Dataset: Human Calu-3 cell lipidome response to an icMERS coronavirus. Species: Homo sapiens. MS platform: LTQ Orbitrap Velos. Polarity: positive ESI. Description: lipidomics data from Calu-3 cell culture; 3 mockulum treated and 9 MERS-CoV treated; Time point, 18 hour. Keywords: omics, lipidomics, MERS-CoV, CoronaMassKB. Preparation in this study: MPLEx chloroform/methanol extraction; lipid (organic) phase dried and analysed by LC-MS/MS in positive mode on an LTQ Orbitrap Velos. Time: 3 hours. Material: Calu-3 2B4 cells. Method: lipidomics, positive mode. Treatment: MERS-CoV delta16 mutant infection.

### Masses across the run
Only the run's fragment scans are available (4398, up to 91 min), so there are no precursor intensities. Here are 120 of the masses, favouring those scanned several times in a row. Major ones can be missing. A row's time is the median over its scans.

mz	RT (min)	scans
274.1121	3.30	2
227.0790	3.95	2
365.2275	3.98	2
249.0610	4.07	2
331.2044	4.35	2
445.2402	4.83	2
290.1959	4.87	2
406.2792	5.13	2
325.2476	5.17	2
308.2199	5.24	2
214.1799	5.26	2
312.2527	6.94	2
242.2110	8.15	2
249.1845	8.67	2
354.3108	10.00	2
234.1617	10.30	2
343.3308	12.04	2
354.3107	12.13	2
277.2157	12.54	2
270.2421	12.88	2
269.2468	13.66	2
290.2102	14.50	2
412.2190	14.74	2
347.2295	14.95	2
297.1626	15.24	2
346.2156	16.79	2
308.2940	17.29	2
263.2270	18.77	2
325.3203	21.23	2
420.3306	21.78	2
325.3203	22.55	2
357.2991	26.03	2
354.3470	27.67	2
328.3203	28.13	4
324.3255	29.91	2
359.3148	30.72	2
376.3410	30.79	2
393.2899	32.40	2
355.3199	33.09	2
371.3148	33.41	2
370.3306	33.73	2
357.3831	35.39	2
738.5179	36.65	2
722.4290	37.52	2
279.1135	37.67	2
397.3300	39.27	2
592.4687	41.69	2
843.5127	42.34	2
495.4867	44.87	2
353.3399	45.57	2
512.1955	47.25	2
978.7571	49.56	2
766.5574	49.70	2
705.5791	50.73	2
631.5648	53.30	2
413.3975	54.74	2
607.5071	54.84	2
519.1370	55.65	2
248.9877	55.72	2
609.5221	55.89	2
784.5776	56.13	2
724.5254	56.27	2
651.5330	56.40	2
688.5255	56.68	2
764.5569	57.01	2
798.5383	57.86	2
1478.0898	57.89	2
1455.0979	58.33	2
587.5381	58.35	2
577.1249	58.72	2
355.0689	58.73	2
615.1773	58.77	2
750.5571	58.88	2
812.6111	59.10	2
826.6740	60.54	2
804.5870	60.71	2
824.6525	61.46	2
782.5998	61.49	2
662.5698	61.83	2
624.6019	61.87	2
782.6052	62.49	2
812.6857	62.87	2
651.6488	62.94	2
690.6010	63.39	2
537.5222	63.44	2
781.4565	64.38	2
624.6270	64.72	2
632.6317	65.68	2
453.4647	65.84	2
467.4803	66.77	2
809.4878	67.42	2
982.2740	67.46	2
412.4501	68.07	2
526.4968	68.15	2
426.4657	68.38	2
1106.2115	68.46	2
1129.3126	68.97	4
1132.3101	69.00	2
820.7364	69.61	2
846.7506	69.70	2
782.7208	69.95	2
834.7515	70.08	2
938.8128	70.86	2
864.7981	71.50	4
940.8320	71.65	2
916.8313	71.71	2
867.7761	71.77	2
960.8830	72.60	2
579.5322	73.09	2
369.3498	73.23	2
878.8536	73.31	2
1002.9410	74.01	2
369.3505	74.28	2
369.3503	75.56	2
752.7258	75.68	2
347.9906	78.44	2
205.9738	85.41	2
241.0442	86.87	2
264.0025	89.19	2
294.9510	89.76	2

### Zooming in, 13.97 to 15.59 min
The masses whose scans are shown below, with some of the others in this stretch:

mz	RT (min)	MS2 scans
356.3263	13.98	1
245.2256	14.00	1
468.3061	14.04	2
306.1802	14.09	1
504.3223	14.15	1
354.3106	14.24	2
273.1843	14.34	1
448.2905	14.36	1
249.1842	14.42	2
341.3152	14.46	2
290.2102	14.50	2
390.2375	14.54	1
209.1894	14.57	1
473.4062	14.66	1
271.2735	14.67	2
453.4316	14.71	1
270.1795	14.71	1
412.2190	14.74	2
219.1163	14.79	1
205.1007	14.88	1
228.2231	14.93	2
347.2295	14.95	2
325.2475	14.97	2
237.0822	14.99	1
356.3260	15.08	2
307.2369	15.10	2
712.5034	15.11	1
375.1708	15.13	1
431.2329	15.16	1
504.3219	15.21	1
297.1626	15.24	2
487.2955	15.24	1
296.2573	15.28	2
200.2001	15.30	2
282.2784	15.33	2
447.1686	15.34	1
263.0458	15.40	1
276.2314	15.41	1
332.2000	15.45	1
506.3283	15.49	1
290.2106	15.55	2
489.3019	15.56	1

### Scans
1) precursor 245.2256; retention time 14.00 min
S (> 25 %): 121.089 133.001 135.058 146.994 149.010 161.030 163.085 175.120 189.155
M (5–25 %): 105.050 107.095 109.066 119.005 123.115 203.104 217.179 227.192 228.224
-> The ion is C18H29+. This scan alone may not settle the call. Much of the strong signal is not assigned to this ion.

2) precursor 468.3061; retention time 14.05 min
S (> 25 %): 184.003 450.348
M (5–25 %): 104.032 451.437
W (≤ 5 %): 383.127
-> Tentative composition C22H47NO7P+. This scan alone may not settle the call. Much of the strong signal is not assigned to this ion.

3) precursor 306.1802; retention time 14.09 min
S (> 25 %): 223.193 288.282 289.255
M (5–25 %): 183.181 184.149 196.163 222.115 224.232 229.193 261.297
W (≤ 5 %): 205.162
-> Tentative composition C16H24N3O3+. This scan alone may not settle the call.

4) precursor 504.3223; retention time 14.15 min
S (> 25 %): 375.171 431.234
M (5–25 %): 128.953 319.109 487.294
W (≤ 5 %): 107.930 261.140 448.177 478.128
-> Tentative composition C29H47NO4P+.
Possible structures for C29H43O4P [M+NH4]+ (probability): CC(C)(C)c1cc2c(c(C(C)(C)C)c1)OP(=O)(O)Oc1c(cc(C(C)(C)C)cc1C(C)(C)C)C2: 0.47 | other: 0.53
Peak formulas, by exact mass: 487.294 C29H44O4P+ (loss of NH3) | 431.234 C25H36O4P+ (loss of C4H11N) | 375.171 C21H28O4P+ (loss of C8H19N) | 319.109 C17H20O4P+ (loss of C12H27N)

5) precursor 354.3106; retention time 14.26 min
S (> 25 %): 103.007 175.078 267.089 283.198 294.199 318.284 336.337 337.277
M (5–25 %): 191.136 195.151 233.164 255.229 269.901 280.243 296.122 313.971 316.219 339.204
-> Likely siloxane background ion. This scan alone may not settle the call.

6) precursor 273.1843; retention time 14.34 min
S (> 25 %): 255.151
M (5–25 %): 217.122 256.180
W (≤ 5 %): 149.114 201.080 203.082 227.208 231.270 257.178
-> Tentative composition C18H25O2+. This scan alone may not settle the call.

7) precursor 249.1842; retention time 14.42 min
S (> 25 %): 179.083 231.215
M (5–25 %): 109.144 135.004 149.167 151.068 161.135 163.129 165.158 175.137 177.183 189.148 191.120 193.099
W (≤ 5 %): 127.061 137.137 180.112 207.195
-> The ion is C16H25O2+. This scan alone may not settle the call. Much of the strong signal is not assigned to this ion.

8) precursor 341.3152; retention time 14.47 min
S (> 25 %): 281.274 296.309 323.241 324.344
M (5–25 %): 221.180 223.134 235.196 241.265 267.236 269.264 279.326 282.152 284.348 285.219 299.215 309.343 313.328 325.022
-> Tentative composition C20H41N2O2+.

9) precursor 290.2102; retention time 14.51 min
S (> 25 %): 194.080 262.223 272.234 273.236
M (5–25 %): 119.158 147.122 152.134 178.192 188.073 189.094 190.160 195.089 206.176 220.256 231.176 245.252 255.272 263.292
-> Tentative composition C18H28NO2+.

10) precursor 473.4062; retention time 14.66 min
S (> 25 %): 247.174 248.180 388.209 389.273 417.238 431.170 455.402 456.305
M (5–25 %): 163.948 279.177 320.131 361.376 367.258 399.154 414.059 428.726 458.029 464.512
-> Tentative composition C28H54N2NaO2+. This ion alone may not settle the call.

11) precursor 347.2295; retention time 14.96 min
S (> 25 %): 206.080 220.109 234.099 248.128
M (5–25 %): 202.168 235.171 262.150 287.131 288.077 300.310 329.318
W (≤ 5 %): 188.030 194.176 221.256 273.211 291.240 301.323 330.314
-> Tentative composition C18H32N2NaO3+. This ion alone may not settle the call.

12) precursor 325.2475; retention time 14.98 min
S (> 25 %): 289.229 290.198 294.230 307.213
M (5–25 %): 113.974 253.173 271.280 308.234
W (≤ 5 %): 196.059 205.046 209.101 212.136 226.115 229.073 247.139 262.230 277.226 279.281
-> Tentative composition C18H33N2O3+. This scan alone may not settle the call.

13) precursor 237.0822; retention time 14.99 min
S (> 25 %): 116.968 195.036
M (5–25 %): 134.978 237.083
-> Likely inorganic or metal-containing ion.

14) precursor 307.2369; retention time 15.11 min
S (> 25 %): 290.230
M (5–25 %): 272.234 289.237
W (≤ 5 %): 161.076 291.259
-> Tentative composition C18H31N2O2+. This ion alone may not settle the call. Much of the strong signal is not assigned to this ion.

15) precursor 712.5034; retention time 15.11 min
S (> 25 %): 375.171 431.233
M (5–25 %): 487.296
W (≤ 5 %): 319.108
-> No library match. Candidate ion formulas, none certain: C43H71NO5P+, score 0.18.

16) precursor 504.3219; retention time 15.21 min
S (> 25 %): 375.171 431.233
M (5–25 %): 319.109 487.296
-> Tentative composition C29H47NO4P+.
Possible structures for C29H43O4P [M+NH4]+ (probability): CC(C)(C)c1cc2c(c(C(C)(C)C)c1)OP(=O)(O)Oc1c(cc(C(C)(C)C)cc1C(C)(C)C)C2: 0.47 | other: 0.53
Peak formulas, by exact mass: 487.296 C29H44O4P+ (loss of NH3) | 431.233 C25H36O4P+ (loss of C4H11N) | 375.171 C21H28O4P+ (loss of C8H19N) | 319.109 C17H20O4P+ (loss of C12H27N)

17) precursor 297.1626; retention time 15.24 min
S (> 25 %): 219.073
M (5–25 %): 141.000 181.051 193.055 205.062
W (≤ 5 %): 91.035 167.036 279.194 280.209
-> The ion is C23H21+. This scan alone may not settle the call. Much of the strong signal is not assigned to this ion.

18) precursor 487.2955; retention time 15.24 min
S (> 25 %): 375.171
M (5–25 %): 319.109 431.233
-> Tentatively CC(C)(C)c1cc2c(c(C(C)(C)C)c1)OP(=O)(O)Oc1c(cc(C(C)(C)C)cc1C(C)(C)C)C2 (C29H43O4P, [M+H]+). Class: Organic phosphoric acids and derivatives.
Possible structures for C29H43O4P [M+H]+ (probability): CC(C)(C)c1cc2c(c(C(C)(C)C)c1)OP(=O)(O)Oc1c(cc(C(C)(C)C)cc1C(C)(C)C)C2: 0.54 | CC(C)(C)c1ccc2c(C(C)(C)C)c1Cc1c(C(C)(C)C)ccc(c1C(C)(C)C)OP(=O)(O)O2: 0.04 | COP1(=O)Oc2c(cc(C(C)(C)C)cc2C(C)(C)C)-c2cc(C(C)(C)C)cc(C(C)(C)C)c2O1: 0.04 | CC(C)(C)c1cc2c(c(C(C)(C)C)c1)Cc1c(cc(C(C)(C)C)cc1C(C)(C)C)OP(=O)(O)O2: 0.04 | other: 0.34
Peak formulas, by exact mass: 431.233 C25H36O4P+ (loss of C4H8) | 375.171 C21H28O4P+ (loss of C8H16) | 319.109 C17H20O4P+ (loss of C12H24)

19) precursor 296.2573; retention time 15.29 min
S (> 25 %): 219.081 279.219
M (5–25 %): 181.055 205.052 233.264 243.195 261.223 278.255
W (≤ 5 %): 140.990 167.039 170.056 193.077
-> Tentative composition C18H34NO2+.

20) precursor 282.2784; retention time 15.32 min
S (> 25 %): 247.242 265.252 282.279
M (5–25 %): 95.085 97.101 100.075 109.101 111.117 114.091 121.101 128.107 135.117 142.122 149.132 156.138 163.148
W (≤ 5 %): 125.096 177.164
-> Tentatively the lipid FA 18:1 amide (C18H35NO, [M+H]+).
Peak formulas, by exact mass: 282.279 C18H36NO+ (precursor) | 265.252 C18H33O+ (loss of NH3) | 247.242 C18H31+ (loss of H2O + NH3) | 156.138 C9H18NO+ (loss of C9H18) | 149.132 C11H17+ | 142.122 C8H16NO+ (loss of C10H20) | 135.117 C10H15+ | 128.107 C7H14NO+ (loss of C11H22) | 125.096 C8H13O+ (loss of C10H23N) | 121.101 C9H13+ | 114.091 C6H12NO+ (loss of C12H24) | 111.117 C8H15+ (loss of C10H21NO) | 109.101 C8H13+ (loss of C10H23NO) | 100.075 C5H10NO+ (loss of C13H26) | 97.101 C7H13+ (loss of C11H23NO) | 95.085 C7H11+ (loss of C11H25NO)

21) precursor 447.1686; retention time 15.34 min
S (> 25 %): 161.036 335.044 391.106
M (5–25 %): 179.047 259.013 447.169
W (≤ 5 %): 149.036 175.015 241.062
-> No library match. Candidate ion formulas, none certain: C20H33O7P2+, score 0.33. Precursor loses C4H8 to 391.106.

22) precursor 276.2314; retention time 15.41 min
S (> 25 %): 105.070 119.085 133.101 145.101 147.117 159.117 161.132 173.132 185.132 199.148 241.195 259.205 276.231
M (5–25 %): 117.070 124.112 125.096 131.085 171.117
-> C18H30NO+; most likely C18H29NO as [M+H]+. No structure assigned.
Peak formulas, by exact mass: 276.231 C18H30NO+ (precursor) | 259.205 C18H27O+ (loss of NH3) | 241.195 C18H25+ (loss of H2O + NH3) | 199.148 C15H19+ | 173.132 C13H17+ (loss of C5H13NO) | 161.132 C12H17+ (loss of C6H13NO) | 159.117 C12H15+ (loss of C6H15NO) | 147.117 C11H15+ (loss of C7H15NO) | 145.101 C11H13+ (loss of C7H17NO) | 133.101 C10H13+ (loss of C8H17NO) | 131.085 C10H11+ (loss of C8H19NO) | 125.096 C8H13O+ (loss of C10H17N) | 124.112 C8H14N+ (loss of C10H16O) | 119.085 C9H11+ (loss of C9H19NO) | 117.070 C9H9+ (loss of C9H21NO) | 105.070 C8H9+ (loss of C10H21NO)

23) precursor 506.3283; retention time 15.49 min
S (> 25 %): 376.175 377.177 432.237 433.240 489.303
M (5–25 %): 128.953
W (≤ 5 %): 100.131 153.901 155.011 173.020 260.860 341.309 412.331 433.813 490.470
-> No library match. Candidate ion formulas, none certain: C29H48NO4S+, score 0.50. Precursor loses NH3 to 489.303.

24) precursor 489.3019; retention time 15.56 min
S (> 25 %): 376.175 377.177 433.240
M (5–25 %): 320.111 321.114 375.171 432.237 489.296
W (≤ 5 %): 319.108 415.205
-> Tentative composition C29H44O4P+. The selected precursor is its M+2 isotope peak.

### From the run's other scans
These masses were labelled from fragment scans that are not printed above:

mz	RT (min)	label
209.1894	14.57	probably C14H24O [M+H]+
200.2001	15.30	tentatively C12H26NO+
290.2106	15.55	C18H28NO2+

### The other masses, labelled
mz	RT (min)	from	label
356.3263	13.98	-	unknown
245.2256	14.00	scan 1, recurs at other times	probably C18H29+ (the spectrum may be mixed) (perhaps background, or a peak's tail)
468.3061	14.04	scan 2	tentatively C22H47NO7P+ (the spectrum may be mixed)
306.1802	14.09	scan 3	tentatively C16H24N3O3+
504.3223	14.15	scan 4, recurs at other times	tentatively C29H47NO4P+ (perhaps background, or a peak's tail)
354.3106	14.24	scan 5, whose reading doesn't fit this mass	unknown
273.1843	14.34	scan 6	tentatively C18H25O2+
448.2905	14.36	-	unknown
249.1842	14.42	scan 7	probably C16H25O2+ (the spectrum may be mixed)
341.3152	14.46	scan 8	tentatively C20H41N2O2+
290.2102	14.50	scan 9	tentatively C18H28NO2+
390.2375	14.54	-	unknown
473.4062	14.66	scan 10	tentatively C28H54N2NaO2+
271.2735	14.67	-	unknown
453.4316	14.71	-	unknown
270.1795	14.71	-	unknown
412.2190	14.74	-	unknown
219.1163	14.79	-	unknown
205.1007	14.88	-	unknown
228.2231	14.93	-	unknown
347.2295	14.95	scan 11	tentatively C18H32N2NaO3+
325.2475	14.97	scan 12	tentatively C18H33N2O3+
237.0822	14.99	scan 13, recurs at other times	probably an inorganic or metal-containing ion (perhaps background, or a peak's tail)
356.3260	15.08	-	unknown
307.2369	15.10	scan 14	tentatively C18H31N2O2+ (the spectrum may be mixed)
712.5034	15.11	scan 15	unknown
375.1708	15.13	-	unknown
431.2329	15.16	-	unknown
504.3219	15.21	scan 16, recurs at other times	tentatively C29H47NO4P+ (perhaps background, or a peak's tail)
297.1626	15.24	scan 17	probably C23H21+ (the spectrum may be mixed)
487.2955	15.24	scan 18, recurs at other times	tentatively CC(C)(C)c1cc2c(c(C(C)(C)C)c1)OP(=O)(O)Oc1c(cc(C(C)(C)C)cc1C(C)(C)C)C2, C29H43O4P [M+H]+, usually a lab contaminant (perhaps background, or a peak's tail)
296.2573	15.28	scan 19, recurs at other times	tentatively C18H34NO2+ (perhaps background, or a peak's tail)
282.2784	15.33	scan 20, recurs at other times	tentatively FA 18:1 amide, C18H35NO [M+H]+, usually a lab contaminant (perhaps background, or a peak's tail)
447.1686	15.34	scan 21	unknown
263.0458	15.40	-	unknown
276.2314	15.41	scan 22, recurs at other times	probably C18H29NO [M+H]+ (perhaps background, or a peak's tail)
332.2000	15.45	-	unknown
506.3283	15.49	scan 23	unknown
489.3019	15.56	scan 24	perhaps an isotope peak of C29H44O4P+